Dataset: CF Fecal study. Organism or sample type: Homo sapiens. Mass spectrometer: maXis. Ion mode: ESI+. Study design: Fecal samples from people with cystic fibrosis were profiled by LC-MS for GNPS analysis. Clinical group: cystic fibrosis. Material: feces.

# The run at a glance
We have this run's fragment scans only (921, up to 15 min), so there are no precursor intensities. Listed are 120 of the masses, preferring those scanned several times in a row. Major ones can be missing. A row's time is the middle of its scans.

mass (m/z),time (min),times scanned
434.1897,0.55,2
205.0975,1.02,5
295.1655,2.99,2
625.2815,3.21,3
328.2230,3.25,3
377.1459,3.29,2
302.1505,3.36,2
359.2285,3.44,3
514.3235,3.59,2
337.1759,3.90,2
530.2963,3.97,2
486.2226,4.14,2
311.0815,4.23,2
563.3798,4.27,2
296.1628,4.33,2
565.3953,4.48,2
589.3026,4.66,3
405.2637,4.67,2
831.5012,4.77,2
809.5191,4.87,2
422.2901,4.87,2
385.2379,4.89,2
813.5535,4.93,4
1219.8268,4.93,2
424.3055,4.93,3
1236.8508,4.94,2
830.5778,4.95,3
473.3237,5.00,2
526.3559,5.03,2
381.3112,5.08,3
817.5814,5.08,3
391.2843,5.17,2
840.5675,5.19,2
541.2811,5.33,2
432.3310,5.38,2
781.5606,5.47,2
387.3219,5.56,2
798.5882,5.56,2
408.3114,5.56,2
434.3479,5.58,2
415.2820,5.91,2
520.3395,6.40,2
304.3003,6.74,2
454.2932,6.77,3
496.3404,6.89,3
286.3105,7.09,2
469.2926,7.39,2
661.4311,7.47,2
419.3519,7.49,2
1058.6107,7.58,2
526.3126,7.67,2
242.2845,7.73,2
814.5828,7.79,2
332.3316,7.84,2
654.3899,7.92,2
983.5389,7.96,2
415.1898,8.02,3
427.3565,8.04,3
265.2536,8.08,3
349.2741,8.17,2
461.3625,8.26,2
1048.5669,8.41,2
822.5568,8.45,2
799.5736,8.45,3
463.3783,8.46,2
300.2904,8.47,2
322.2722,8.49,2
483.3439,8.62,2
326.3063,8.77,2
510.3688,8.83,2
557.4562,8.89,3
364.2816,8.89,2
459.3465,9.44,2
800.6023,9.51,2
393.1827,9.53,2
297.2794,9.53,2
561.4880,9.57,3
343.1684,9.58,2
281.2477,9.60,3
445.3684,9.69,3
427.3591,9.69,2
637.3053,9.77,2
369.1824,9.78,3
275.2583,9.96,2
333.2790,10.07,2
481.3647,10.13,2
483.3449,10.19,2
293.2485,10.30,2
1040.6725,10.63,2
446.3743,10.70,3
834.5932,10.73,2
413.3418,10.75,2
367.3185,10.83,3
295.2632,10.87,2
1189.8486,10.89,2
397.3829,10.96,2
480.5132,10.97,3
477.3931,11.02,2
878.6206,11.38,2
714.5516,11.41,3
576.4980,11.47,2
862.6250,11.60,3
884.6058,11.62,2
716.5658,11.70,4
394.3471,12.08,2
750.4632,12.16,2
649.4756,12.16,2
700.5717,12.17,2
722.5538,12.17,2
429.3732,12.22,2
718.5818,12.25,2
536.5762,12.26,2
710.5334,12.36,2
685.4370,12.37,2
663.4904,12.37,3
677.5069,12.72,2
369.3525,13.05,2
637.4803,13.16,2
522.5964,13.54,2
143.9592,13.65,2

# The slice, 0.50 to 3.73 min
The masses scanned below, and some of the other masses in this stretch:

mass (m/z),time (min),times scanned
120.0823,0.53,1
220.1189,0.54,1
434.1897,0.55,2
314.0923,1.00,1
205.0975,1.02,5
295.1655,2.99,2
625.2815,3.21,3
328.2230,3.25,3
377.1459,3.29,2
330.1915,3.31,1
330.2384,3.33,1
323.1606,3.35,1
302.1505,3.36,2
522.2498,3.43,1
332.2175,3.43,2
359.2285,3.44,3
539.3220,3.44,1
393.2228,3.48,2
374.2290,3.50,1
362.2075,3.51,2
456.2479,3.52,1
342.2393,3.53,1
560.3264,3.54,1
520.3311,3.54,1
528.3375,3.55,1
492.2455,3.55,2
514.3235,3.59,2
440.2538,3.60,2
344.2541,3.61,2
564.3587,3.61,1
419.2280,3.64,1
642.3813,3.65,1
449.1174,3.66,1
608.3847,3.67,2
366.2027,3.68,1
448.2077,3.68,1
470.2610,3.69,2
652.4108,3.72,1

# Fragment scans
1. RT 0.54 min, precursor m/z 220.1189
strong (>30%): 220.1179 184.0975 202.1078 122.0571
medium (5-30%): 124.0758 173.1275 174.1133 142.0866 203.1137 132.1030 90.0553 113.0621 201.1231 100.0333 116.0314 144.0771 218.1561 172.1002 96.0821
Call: [M+H]+ of C9H17NO5, probably pantothenic acid, CC(C)(CO)C(O)C(=O)NCCC(=O)O. (p = 0.85). Likely class: Organooxygen compounds.
Peak formulas, by exact mass:
220.1179 precursor
202.1078 C9H16NO4+ (H2O lost)
184.0975 C9H14NO3+ (2 H2O lost)
174.1133 C8H16NO3+ (CH2O2 lost)
142.0866 C7H12NO2+ (C2H6O3 lost)
132.1030 C6H14NO2+ (C3H4O3 lost)
124.0758 C7H10NO+
90.0553 C3H8NO2+
Possible structures for C9H17NO5 [M+H]+ (probability):
pantothenic acid, CC(C)(CO)C(O)C(=O)NCCC(=O)O (85%)
other (15%)

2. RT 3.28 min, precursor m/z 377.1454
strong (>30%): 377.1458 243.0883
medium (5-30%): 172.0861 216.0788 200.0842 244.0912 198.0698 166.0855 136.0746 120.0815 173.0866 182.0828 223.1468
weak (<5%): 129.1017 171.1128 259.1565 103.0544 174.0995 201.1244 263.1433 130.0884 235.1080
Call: Tentatively Riboflavin, Cc1cc2nc3c(=O)[nH]c(=O)nc-3n(CC(O)C(O)C(O)CO)c2cc1C (C17H20N4O6, [M+H]+). (p = 0.58). Likely class: Pteridines and derivatives.
Peak formulas, by exact mass:
377.1458 precursor
259.1565 C14H19N4O+
243.0883 C12H11N4O2+
235.1080 C12H15N2O3+
216.0788 C13H12O3+•
201.1244 C9H17N2O3+
200.0842 C13H12O2+•
172.0861 C10H10N3+
171.1128 C8H15N2O2+
166.0855 C9H12NO2+
136.0746 C6H8N4+•
129.1017 C6H13N2O+
120.0815 C8H10N+
103.0544 C8H7+
Possible structures for C17H20N4O6 [M+H]+ (probability):
Riboflavin, Cc1cc2nc3c(=O)[nH]c(=O)nc-3n(CC(O)C(O)C(O)CO)c2cc1C (58%)
Cc1ccc2c(nc3c(=O)[nH]c(=O)nc-3n2CC(O)C(O)C(O)CO)c1C (8%)
other (34%)

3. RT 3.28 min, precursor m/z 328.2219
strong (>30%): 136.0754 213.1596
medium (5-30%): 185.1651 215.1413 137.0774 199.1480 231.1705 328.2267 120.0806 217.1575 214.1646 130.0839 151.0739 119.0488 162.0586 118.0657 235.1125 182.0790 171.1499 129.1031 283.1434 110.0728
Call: Ion C16H30N3O4+, likely [M+H]+ of C16H29N3O4; structure open. This scan alone may not settle the call. (p = 0.90).
Peak formulas, by exact mass:
328.2267 precursor
231.1705 C11H23N2O3+ (C5H7NO lost)
217.1575 C13H19N3+•
215.1413 C13H17N3+•
213.1596 C11H21N2O2+
199.1480 C15H19+
185.1651 C10H21N2O+
171.1499 C9H19N2O+
151.0739 C7H9N3O+•
136.0754 C8H10NO+
129.1031 C6H13N2O+
120.0806 C8H10N+
119.0488 C8H7O+
118.0657 C8H8N+
Possible structures for C16H29N3O4 [M+H]+ (probability):
Ile-Pro-Val, CCC(C)C(N)C(=O)N1CCCC1C(=O)NC(C(=O)O)C(C)C (13%)
Leu-Pro-Val, CC(C)CC(N)C(=O)N1CCCC1C(=O)NC(C(=O)O)C(C)C (5%)
Leu-Val-Pro, CC(C)CC(N)C(=O)NC(C(=O)N1CCCC1C(=O)O)C(C)C (3%)
other (79%)

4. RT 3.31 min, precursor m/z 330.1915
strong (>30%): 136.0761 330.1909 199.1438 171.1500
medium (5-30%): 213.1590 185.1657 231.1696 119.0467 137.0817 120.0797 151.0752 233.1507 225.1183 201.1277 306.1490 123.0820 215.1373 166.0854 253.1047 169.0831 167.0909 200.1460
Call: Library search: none. Formula: undetermined. Fragments with one fitting formula: 171.1500 C9H19N2O+, 136.0761 C8H10NO+. Often a marker: 136.0761 (tyrosine immonium); isomers are possible.

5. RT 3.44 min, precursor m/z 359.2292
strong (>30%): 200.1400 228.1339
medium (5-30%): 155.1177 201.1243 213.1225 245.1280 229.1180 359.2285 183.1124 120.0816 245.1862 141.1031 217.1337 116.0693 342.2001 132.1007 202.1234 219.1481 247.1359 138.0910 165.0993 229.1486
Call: Ion C16H31N4O5+, likely [M+H]+ of C16H30N4O5; structure open. (p = 0.90).
Peak formulas, by exact mass:
359.2285 precursor
245.1862 C12H25N2O3+
245.1280 C14H17N2O2+
229.1180 C10H17N2O4+
228.1339 C10H18N3O3+
219.1481 C13H19N2O+
217.1337 C13H17N2O+
213.1225 C10H17N2O3+
202.1234 C13H16NO+
201.1243 C9H17N2O3+
200.1400 C9H18N3O2+
183.1124 C9H15N2O2+
155.1177 C8H15N2O+
141.1031 C7H13N2O+
138.0910 C8H12NO+
120.0816 C8H10N+
Possible structures for C16H30N4O5 [M+H]+ (probability):
Asn-Ile-Ile, CCC(C)C(NC(=O)C(NC(=O)C(N)CC(N)=O)C(C)CC)C(=O)O (7%)
Asn-Leu-Leu, CC(C)CC(NC(=O)C(CC(C)C)NC(=O)C(N)CC(N)=O)C(=O)O (5%)
other (88%)

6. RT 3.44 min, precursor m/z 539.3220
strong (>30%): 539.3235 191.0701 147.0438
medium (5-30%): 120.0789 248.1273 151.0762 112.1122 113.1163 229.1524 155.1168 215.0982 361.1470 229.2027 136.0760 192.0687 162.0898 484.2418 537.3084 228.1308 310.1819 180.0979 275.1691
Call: Ion C30H43N4O5+, likely [M+H]+ of C30H42N4O5; structure open. This scan alone may not settle the call. (p = 0.90).
Peak formulas, by exact mass:
539.3235 precursor
310.1819 C20H24NO2+
248.1273 C14H18NO3+
229.2027 C11H25N4O+
192.0687 C13H8N2+•
191.0701 C11H11O3+
180.0979 C5H14N3O4+
151.0762 C9H11O2+
147.0438 C9H7O2+
136.0760 C8H10NO+
112.1122 C7H14N+
Possible structures for C30H42N4O5 [M+H]+ (probability):
COc1ccc(C=CC(=O)N2CCCCNCCCNC(c3ccc(O)cc3)CC(=O)NCCC2)cc1OC (in silico) (11%)
other (89%)

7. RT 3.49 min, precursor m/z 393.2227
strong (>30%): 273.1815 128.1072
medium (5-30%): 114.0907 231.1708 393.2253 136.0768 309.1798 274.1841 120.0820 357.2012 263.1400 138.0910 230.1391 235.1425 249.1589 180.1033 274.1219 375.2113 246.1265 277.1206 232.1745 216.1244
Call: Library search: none. Tentative formulas, best first: C17H33N2O8+ 0.57. The first would be C17H32N2O8 as [M+H]+. Under C17H33N2O8+: assigned ions: 375.2113 C17H31N2O7+, 357.2012 C17H29N2O6+, 309.1798 C16H25N2O4+, 273.1815 C13H25N2O4+, 263.1400 C14H19N2O3+, 249.1589 C14H21N2O2+, 231.1708 C11H23N2O3+, 230.1391 C11H20NO4+, 216.1244 C10H18NO4+, 138.0910 C8H12NO+, 128.1072 C7H14NO+, 114.0907 C6H12NO+. Neutral losses: 2 H2O to 357.2012, C6H10O5 to 231.1708.

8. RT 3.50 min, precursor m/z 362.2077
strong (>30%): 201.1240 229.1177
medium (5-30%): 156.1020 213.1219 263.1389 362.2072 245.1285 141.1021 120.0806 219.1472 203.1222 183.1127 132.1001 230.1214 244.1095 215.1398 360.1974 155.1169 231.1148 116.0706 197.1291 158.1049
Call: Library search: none. Tentative formulas, best first: C19H28N3O4+ 0.30. Fragments with one fitting formula: 120.0806 C8H10N+, 116.0706 C5H10NO2+. Often a marker: 120.0806 (phenylalanine immonium); isomers are possible.

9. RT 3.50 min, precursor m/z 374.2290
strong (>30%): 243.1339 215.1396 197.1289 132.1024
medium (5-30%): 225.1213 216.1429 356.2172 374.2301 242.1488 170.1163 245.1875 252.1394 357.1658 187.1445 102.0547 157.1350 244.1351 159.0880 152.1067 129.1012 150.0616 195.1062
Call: Ion C17H32N3O6+, likely [M+H]+ of C17H31N3O6; structure open. (p = 0.76).
Peak formulas, by exact mass:
374.2301 precursor
356.2172 C17H30N3O5+ (H2O lost)
245.1875 C12H25N2O3+
243.1339 C11H19N2O4+
242.1488 C11H20N3O3+
215.1396 C10H19N2O3+
197.1289 C10H17N2O2+
187.1445 C9H19N2O2+
152.1067 C9H14NO+
132.1024 C6H14NO2+
102.0547 C4H8NO2+
Possible structures for C17H31N3O6 [M+H]+ (probability):
Leu-Glu-Leu, CC(C)CC(N)C(=O)NC(CCC(=O)O)C(=O)NC(CC(C)C)C(=O)O (8%)
Glu-Ile-Leu, CCC(C)C(NC(=O)C(N)CCC(=O)O)C(=O)NC(CC(C)C)C(=O)O (7%)
CC(C)CC(NC(=O)C(CC(C)C)NC(=O)CCC(N)C(=O)O)C(=O)O (6%)
Glu-Leu-Leu, CC(C)CC(NC(=O)C(CC(C)C)NC(=O)C(N)CCC(=O)O)C(=O)O (6%)
other (73%)

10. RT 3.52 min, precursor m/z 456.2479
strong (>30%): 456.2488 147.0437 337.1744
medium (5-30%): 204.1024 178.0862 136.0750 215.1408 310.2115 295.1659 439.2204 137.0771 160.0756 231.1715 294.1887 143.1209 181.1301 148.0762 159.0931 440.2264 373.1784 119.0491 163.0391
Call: Tentative composition C25H34N3O5+. (p = 0.52).
Peak formulas, by exact mass:
456.2488 precursor
439.2204 C25H31N2O5+ (NH3 lost)
337.1744 C17H25N2O5+
310.2115 C16H28N3O3+
295.1659 C15H23N2O4+
231.1715 C11H23N2O3+
215.1408 C13H17N3+•
204.1024 C12H14NO2+
178.0862 C10H12NO2+
163.0391 C9H7O3+
160.0756 C10H10NO+
148.0762 C9H10NO+
147.0437 C9H7O2+
136.0750 C8H10NO+
119.0491 C8H7O+

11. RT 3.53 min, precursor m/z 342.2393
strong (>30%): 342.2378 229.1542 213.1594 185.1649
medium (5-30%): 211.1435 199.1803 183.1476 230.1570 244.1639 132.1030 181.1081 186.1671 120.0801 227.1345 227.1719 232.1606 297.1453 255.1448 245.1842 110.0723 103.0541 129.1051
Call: [M+H]+ of C17H31N3O4; a weak lead is diprotin A, CCC(C)C(N)C(=O)N1CCCC1C(=O)NC(C(=O)O)C(C)CC or something close to it. (p = 0.59). Likely class: Carboxylic acids and derivatives.
Peak formulas, by exact mass:
342.2378 precursor
229.1542 C11H21N2O3+
213.1594 C11H21N2O2+
211.1435 C11H19N2O2+
199.1803 C11H23N2O+
185.1649 C10H21N2O+
132.1030 C6H14NO2+
120.0801 C8H10N+
110.0723 C5H8N3+
103.0541 C8H7+
Possible structures for C17H31N3O4 [M+H]+ (probability):
diprotin A, CCC(C)C(N)C(=O)N1CCCC1C(=O)NC(C(=O)O)C(C)CC (15%)
other (85%)

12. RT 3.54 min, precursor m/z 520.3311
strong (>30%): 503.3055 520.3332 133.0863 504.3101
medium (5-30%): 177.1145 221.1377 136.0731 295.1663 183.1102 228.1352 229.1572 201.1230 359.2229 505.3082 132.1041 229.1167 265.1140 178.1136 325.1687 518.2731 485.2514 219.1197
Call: Tentative composition C22H50NO12+. This ion alone may not settle the call. (p = 0.51).
Peak formulas, by exact mass:
520.3332 precursor
503.3055 C22H47O12+ (NH3 lost)
221.1377 C10H21O5+
177.1145 C11H15NO+•
133.0863 C6H13O3+

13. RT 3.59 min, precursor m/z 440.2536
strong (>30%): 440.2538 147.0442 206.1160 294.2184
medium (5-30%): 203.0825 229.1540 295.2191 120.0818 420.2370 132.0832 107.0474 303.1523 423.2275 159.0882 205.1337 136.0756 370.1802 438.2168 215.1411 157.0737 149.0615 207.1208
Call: Ion C25H34N3O4+, likely [M+H]+ of C25H33N3O4; structure open. (p = 0.91).
Peak formulas, by exact mass:
440.2538 precursor
423.2275 C25H31N2O4+ (NH3 lost)
294.2184 C16H28N3O2+
229.1540 C11H21N2O3+
215.1411 C13H17N3+•
205.1337 C12H17N2O+
203.0825 C11H11N2O2+
147.0442 C9H7O2+
136.0756 C8H10NO+
120.0818 C8H10N+
107.0474 C5H5N3+•
Possible structures for C25H33N3O4 [M+H]+ (probability):
O=C(C=Cc1ccc(O)cc1)NCCCCNCCCNC(=O)CCc1ccc(O)cc1 (in silico) (20%)
O=C(C=Cc1ccc(O)cc1)NCCCNCCCCNC(=O)CCc1ccc(O)cc1 (in silico) (3%)
other (77%)

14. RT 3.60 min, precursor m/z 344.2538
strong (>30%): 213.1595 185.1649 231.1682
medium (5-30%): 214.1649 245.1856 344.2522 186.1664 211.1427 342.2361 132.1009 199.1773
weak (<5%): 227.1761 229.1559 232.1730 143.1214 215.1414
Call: Ion C17H34N3O4+, likely [M+H]+ of C17H33N3O4; structure open. This scan alone may not settle the call. (p = 0.75).
Peak formulas, by exact mass:
344.2522 precursor
245.1856 C12H25N2O3+ (C5H9NO lost)
229.1559 C11H21N2O3+
227.1761 C12H23N2O2+
213.1595 C11H21N2O2+
185.1649 C10H21N2O+
Possible structures for C17H33N3O4 [M+H]+ (probability):
Val-Ile-Ile, CCC(C)C(NC(=O)C(NC(=O)C(N)C(C)C)C(C)CC)C(=O)O (16%)
Val-Leu-Ile, CCC(C)C(NC(=O)C(CC(C)C)NC(=O)C(N)C(C)C)C(=O)O (10%)
Val-Ile-Leu, CCC(C)C(NC(=O)C(N)C(C)C)C(=O)NC(CC(C)C)C(=O)O (5%)
other (69%)

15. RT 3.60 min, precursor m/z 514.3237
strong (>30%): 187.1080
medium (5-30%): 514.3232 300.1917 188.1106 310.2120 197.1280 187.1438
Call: Ion C24H44N5O7+, likely [M+H]+ of C24H43N5O7; structure open. (p = 0.80).
Peak formulas, by exact mass:
514.3232 precursor
310.2120 C16H28N3O3+
300.1917 C14H26N3O4+
197.1280 C10H17N2O2+
187.1438 C9H19N2O2+
187.1080 C8H15N2O3+

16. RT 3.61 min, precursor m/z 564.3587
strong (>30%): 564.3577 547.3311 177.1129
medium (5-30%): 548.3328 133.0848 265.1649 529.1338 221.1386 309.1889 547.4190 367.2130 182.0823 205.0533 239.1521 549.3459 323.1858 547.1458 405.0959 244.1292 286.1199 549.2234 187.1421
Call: [M+NH4]+ of C24H50O13, probably dodecaethylene glycol, OCCOCCOCCOCCOCCOCCOCCOCCOCCOCCOCCOCCO. (p = 0.81).
Peak formulas, by exact mass:
564.3577 precursor
547.3311 C24H51O13+ (NH3 lost)
265.1649 C12H25O6+
239.1521 C13H21NO3+•
221.1386 C10H21O5+
182.0823 C9H12NO3+
177.1129 C8H17O4+
Possible structures for C24H50O13 [M+NH4]+ (probability):
dodecaethylene glycol, OCCOCCOCCOCCOCCOCCOCCOCCOCCOCCOCCOCCO (81%)
other (19%)

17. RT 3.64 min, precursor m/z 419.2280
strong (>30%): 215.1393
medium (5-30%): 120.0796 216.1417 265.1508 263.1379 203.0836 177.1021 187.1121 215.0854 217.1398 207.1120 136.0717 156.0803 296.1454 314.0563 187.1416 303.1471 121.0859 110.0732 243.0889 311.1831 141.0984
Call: Ion C21H31N4O5+, likely [M+H]+ of C21H30N4O5; structure open. This scan alone may not settle the call. (p = 0.70).
Peak formulas, by exact mass:
265.1508 C9H21N4O5+
263.1379 C14H19N2O3+
215.1393 C10H19N2O3+
215.0854 C17H11+
207.1120 C11H15N2O2+
187.1121 C13H15O+
177.1021 C10H13N2O+
156.0803 C11H10N+
136.0717 C3H10N3O3+

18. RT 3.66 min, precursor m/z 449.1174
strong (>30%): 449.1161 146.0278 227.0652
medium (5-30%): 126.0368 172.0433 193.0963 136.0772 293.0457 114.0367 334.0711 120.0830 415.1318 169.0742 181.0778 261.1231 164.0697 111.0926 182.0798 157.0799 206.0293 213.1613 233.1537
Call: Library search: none. Formula: undetermined. Neutral losses: H2S to 415.1318. Fragments with one fitting formula: 111.0926 C6H11N2+.

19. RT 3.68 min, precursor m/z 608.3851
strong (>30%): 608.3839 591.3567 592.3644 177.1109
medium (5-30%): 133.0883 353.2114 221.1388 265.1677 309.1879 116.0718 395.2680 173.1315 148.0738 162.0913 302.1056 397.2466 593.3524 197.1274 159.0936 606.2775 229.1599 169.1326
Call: Tentative composition C26H58NO14+.

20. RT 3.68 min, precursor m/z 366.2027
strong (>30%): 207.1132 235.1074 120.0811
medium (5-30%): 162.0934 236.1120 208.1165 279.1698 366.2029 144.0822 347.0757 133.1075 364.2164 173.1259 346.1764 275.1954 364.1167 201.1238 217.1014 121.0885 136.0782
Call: Ion C18H28N3O5+, likely [M+H]+ of C18H27N3O5; structure open. (p = 0.95).
Peak formulas, by exact mass:
366.2029 precursor
279.1698 C15H23N2O3+ (C3H5NO2 lost)
235.1074 C12H15N2O3+
217.1014 C17H13+
207.1132 C11H15N2O2+
201.1238 C9H17N2O3+
120.0811 C8H10N+
Possible structures for C18H27N3O5 [M+H]+ (probability):
Ser-Phe-Leu, CC(C)CC(NC(=O)C(Cc1ccccc1)NC(=O)C(N)CO)C(=O)O (20%)
Ser-Phe-Ile, CCC(C)C(NC(=O)C(Cc1ccccc1)NC(=O)C(N)CO)C(=O)O (14%)
other (66%)

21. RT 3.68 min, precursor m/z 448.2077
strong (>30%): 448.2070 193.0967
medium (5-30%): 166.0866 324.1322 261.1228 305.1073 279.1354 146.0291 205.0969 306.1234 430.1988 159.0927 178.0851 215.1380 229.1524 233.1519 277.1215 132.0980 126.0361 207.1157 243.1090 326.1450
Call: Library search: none. Formula: undetermined. Neutral losses: H2O to 430.1988.

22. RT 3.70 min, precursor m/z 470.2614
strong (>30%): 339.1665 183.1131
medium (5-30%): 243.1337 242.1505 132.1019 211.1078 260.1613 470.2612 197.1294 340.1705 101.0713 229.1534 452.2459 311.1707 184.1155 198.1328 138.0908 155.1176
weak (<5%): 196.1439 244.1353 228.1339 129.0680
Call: Ion C21H36N5O7+, likely [M+H]+ of C21H35N5O7; structure open. (p = 0.97).
Peak formulas, by exact mass:
470.2612 precursor
339.1665 C15H23N4O5+
311.1707 C14H23N4O4+
260.1613 C11H22N3O4+
243.1337 C11H19N2O4+
242.1505 C11H20N3O3+
228.1339 C10H18N3O3+
211.1078 C10H15N2O3+
197.1294 C10H17N2O2+
196.1439 C10H18N3O+
183.1131 C9H15N2O2+
155.1176 C8H15N2O+
138.0908 C8H12NO+
132.1019 C6H14NO2+
101.0713 C4H9N2O+
Possible structures for C21H35N5O7 [M+H]+ (probability):
CC(C)CC(NC(=O)C(CCC(N)=O)NC(=O)C(NC(=O)C1CCC(=O)N1)C(C)C)C(=O)O (in silico) (12%)
CCC(C)C(NC(=O)C(CCC(N)=O)NC(=O)C(NC(=O)C1CCC(=O)N1)C(C)C)C(=O)O (in silico) (7%)
other (81%)

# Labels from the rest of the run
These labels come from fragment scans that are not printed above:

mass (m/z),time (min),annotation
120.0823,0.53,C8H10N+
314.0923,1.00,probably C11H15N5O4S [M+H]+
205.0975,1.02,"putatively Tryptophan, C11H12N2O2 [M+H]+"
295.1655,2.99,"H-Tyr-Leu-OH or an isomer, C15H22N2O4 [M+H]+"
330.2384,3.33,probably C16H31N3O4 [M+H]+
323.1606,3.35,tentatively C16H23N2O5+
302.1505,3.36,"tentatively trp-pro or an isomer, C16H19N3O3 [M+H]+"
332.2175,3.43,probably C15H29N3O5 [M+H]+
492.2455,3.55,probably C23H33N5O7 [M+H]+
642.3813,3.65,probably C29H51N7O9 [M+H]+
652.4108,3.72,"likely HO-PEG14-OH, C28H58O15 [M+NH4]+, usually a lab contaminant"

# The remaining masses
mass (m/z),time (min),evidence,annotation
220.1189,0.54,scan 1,"likely pantothenic acid, C9H17NO5 [M+H]+"
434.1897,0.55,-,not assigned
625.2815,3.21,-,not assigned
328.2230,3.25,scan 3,probably C16H29N3O4 [M+H]+
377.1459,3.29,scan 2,"tentatively Riboflavin, C17H20N4O6 [M+H]+"
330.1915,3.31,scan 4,not assigned
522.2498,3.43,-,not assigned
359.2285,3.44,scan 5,probably C16H30N4O5 [M+H]+
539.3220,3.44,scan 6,probably C30H42N4O5 [M+H]+
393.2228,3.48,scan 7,not assigned
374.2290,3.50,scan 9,probably C17H31N3O6 [M+H]+
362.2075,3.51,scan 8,not assigned
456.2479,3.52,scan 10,tentatively C25H34N3O5+
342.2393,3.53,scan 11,"tentatively diprotin A or an isomer, C17H31N3O4 [M+H]+"
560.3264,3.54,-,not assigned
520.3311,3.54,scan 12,"tentatively C22H50NO12+, in a PEG-type series, so probably a contaminant"
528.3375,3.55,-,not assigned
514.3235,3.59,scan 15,probably C24H43N5O7 [M+H]+
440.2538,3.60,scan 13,probably C25H33N3O4 [M+H]+
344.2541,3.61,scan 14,probably C17H33N3O4 [M+H]+
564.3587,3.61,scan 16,"likely dodecaethylene glycol, C24H50O13 [M+NH4]+, usually a lab contaminant"
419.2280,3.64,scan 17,probably C21H30N4O5 [M+H]+
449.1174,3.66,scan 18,not assigned
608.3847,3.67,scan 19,"tentatively C26H58NO14+, in a PEG-type series, so probably a contaminant"
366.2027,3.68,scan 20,probably C18H27N3O5 [M+H]+
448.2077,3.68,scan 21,not assigned
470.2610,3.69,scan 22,probably C21H35N5O7 [M+H]+